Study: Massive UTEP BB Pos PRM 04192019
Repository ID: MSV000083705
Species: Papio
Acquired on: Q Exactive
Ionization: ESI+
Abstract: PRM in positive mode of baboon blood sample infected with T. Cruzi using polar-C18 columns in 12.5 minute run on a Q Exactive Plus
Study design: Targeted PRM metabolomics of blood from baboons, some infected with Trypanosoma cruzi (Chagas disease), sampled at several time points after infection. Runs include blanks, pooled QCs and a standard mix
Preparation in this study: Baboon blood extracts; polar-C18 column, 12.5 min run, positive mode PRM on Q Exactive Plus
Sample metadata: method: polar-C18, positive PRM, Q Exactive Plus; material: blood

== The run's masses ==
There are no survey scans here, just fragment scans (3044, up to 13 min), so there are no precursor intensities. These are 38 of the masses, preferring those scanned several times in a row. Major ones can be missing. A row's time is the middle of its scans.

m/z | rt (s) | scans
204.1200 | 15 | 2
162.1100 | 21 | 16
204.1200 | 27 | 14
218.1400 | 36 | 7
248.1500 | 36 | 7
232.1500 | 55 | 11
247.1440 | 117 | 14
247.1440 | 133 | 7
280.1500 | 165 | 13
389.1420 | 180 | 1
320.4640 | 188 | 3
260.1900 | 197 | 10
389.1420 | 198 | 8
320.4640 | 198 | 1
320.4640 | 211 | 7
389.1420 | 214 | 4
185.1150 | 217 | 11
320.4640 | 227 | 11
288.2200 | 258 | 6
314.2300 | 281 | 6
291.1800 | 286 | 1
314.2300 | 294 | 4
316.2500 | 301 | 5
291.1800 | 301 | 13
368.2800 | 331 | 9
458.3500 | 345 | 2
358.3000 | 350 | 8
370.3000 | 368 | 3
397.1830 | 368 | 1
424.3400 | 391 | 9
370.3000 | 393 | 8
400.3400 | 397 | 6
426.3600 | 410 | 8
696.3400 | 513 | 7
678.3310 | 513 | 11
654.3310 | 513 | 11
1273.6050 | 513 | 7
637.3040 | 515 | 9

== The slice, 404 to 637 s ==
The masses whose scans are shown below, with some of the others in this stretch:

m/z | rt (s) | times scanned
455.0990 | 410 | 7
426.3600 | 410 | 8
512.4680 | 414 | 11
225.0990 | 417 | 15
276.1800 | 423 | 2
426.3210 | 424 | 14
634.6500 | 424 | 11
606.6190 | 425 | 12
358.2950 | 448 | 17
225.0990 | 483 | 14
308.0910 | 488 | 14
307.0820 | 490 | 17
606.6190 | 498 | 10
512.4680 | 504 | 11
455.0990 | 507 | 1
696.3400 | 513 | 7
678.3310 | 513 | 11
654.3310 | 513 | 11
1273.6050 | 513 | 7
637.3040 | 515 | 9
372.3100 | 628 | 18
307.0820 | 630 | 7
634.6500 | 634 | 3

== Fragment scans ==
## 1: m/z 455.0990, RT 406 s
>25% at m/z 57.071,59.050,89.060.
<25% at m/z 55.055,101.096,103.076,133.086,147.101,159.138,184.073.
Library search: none. No confident formula. By mass alone: 89.060 C4H9O2+, 59.050 C3H7O+, 57.071 C4H9+, 55.055 C4H7+.

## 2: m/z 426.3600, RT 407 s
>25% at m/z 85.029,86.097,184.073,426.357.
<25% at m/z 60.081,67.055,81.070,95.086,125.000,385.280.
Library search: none. No confident formula. By mass alone: 95.086 C7H11+, 86.097 C5H12N+, 85.029 C4H5O2+, 81.070 C6H9+, 67.055 C5H7+, 60.081 C3H10N+.

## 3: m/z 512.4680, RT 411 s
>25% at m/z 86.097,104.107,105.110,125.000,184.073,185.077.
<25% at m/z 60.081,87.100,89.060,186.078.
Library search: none. No confident formula. By mass alone: 104.107 C5H14NO+, 89.060 C4H9O2+, 86.097 C5H12N+, 60.081 C3H10N+.

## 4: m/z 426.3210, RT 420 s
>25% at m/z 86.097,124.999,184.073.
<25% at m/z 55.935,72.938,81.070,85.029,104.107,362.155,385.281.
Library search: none. No confident formula. By mass alone: 104.107 C5H14NO+, 86.097 C5H12N+, 85.029 C4H5O2+, 81.070 C6H9+.

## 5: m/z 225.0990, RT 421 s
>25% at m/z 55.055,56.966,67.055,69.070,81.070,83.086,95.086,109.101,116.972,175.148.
Reads as inorganic or metal-containing ion. This scan alone may not settle the call. (p = 0.78)

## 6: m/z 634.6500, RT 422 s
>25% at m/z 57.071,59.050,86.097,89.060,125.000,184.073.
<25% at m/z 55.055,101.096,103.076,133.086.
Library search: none. No confident formula. By mass alone: 89.060 C4H9O2+, 86.097 C5H12N+, 59.050 C3H7O+, 57.071 C4H9+, 55.055 C4H7+.

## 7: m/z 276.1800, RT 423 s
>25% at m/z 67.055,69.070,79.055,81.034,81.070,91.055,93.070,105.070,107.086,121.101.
Best ion formula, uncertain: C13H26NO5+. (p = 0.81).
Peaks: 67.055: C5H7+; 69.070: C5H9+; 79.055: C6H7+; 81.034: C5H5O+; 81.070: C6H9+; 91.055: C7H7+; 93.070: C7H9+; 105.070: C8H9+; 107.086: C8H11+; 121.101: C9H13+

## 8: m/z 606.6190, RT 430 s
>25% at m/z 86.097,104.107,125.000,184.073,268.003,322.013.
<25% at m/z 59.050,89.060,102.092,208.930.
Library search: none. No confident formula. By mass alone: 104.107 C5H14NO+, 89.060 C4H9O2+, 86.097 C5H12N+, 59.050 C3H7O+.

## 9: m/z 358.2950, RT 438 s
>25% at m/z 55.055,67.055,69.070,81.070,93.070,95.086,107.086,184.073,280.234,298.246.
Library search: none. No confident formula. By mass alone: 95.086 C7H11+, 93.070 C7H9+, 81.070 C6H9+, 69.070 C5H9+, 67.055 C5H7+, 55.055 C4H7+.

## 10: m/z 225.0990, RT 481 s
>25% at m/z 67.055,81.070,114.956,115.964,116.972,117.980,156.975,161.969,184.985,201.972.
Reads as inorganic or metal-containing ion. This scan alone may not settle the call. (p = 0.78)

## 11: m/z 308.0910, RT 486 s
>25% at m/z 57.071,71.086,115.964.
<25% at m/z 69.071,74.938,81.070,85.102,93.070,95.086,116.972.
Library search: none. No confident formula. By mass alone: 95.086 C7H11+, 93.070 C7H9+, 85.102 C6H13+, 81.070 C6H9+, 71.086 C5H11+, 69.071 C5H9+, 57.071 C4H9+.

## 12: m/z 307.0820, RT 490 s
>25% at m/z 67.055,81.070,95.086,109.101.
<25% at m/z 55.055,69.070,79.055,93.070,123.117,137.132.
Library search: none. Ranked ion formulas (unconfirmed): C15H15O7+, score 0.65. Under C15H15O7+: peaks explained: 95.086 C7H11+, 93.070 C7H9+, 81.070 C6H9+, 79.055 C6H7+, 69.070 C5H9+, 67.055 C5H7+, 55.055 C4H7+.

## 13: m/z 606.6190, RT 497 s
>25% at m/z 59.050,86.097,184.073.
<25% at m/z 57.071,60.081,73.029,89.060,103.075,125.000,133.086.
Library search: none. No confident formula. By mass alone: 89.060 C4H9O2+, 86.097 C5H12N+, 73.029 C3H5O2+, 60.081 C3H10N+, 59.050 C3H7O+, 57.071 C4H9+.

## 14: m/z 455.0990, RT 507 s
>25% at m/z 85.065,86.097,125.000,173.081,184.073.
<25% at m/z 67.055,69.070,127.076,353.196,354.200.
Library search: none. No confident formula. By mass alone: 86.097 C5H12N+, 69.070 C5H9+, 67.055 C5H7+.

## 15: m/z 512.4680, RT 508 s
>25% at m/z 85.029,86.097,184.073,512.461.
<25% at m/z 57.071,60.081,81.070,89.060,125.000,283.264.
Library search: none. No confident formula. By mass alone: 86.097 C5H12N+, 85.029 C4H5O2+, 81.070 C6H9+, 60.081 C3H10N+, 57.071 C4H9+.

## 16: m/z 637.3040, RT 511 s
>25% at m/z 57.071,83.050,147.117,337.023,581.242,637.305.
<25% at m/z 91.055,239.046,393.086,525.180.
Best ion formula, uncertain: C33H51O8P2+. (p = 0.66).
Peaks: 57.071: C4H9+; 83.050: C5H7O+; 91.055: C7H7+; 147.117: C11H15+; 393.086: C15H23O8P2+; 525.180: C25H35O8P2+; 581.242: C29H43O8P2+ (loss of C4H8); 637.305: C33H51O8P2+ (precursor)

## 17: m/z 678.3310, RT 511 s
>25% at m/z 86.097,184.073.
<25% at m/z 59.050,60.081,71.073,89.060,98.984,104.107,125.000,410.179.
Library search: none. No confident formula. By mass alone: 89.060 C4H9O2+, 86.097 C5H12N+, 60.081 C3H10N+.

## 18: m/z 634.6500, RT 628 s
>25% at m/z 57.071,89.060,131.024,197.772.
Best ion formula, uncertain: C42H84NO2+. (p = 0.79).
Peaks: 57.071: C4H9+

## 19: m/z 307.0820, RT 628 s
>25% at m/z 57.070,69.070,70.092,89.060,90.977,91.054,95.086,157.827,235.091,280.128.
Best ion formula, uncertain: C16H11N4O3+. This spectrum alone may not be enough to confirm it.

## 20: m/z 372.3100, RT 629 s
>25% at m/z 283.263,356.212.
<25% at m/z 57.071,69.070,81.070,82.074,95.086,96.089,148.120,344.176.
Best ion formula, uncertain: C21H42NO4+. (p = 0.79).
Peaks: 57.071: C4H9+; 69.070: C5H9+; 81.070: C6H9+; 95.086: C7H11+; 283.263: C18H35O2+ (loss of C3H7NO2)

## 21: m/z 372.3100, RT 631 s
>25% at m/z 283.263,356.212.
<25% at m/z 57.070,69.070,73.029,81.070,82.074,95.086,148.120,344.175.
Best ion formula, uncertain: C21H42NO4+. (p = 0.63).
Peaks: 57.070: C4H9+; 69.070: C5H9+; 73.029: C3H5O2+; 81.070: C6H9+; 95.086: C7H11+; 283.263: C18H35O2+ (loss of C3H7NO2)

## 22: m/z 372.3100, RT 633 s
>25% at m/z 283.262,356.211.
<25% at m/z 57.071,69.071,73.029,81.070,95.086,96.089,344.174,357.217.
Best ion formula, uncertain: C21H42NO4+. (p = 0.63).
Peaks: 57.071: C4H9+; 69.071: C5H9+; 73.029: C3H5O2+; 81.070: C6H9+; 95.086: C7H11+; 283.262: C18H35O2+ (loss of C3H7NO2)

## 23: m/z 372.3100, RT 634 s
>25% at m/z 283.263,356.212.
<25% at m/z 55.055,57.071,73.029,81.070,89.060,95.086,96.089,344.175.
Best ion formula, uncertain: C21H42NO4+. (p = 0.63).
Peaks: 55.055: C4H7+; 57.071: C4H9+; 73.029: C3H5O2+; 81.070: C6H9+; 95.086: C7H11+; 283.263: C18H35O2+ (loss of C3H7NO2)

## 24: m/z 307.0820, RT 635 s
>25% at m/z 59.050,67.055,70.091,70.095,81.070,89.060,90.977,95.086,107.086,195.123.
Best ion formula, uncertain: C16H11N4O3+. This spectrum alone may not be enough to confirm it.

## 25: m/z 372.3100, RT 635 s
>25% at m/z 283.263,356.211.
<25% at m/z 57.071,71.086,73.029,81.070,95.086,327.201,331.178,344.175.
Best ion formula, uncertain: C21H42NO4+. This scan alone may not settle the call. (p = 0.84).
Peaks: 57.071: C4H9+; 71.086: C5H11+; 73.029: C3H5O2+; 81.070: C6H9+; 95.086: C7H11+; 283.263: C18H35O2+ (loss of C3H7NO2)

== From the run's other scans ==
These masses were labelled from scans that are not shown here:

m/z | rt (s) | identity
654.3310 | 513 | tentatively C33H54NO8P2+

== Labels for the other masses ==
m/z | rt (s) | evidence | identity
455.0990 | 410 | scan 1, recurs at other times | not assigned (perhaps background, or a peak's tail)
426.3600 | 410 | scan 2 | not assigned
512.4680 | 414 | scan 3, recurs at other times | not assigned (perhaps background, or a peak's tail)
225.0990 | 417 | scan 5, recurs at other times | probably an inorganic or metal-containing ion (perhaps background, or a peak's tail)
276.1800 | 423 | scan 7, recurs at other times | tentatively C13H26NO5+ (perhaps background, or a peak's tail)
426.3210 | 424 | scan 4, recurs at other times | not assigned (perhaps background, or a peak's tail)
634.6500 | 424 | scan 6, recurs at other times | not assigned (perhaps background, or a peak's tail)
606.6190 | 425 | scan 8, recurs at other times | not assigned (perhaps background, or a peak's tail)
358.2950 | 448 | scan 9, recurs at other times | not assigned (perhaps background, or a peak's tail)
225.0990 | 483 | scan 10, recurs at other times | probably an inorganic or metal-containing ion (perhaps background, or a peak's tail)
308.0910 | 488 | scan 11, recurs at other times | not assigned (perhaps background, or a peak's tail)
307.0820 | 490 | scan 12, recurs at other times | not assigned (perhaps background, or a peak's tail)
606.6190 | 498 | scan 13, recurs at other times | not assigned (perhaps background, or a peak's tail)
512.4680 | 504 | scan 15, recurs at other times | not assigned (perhaps background, or a peak's tail)
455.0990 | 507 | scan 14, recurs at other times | not assigned (perhaps background, or a peak's tail)
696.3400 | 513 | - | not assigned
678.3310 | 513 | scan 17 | not assigned
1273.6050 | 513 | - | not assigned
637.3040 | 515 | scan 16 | tentatively C33H51O8P2+
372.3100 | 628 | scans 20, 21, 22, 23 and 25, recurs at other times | tentatively C21H42NO4+ (perhaps background, or a peak's tail)
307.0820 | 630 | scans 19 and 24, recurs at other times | tentatively C16H11N4O3+ (perhaps background, or a peak's tail)
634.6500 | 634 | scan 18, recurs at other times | tentatively C42H84NO2+ (perhaps background, or a peak's tail)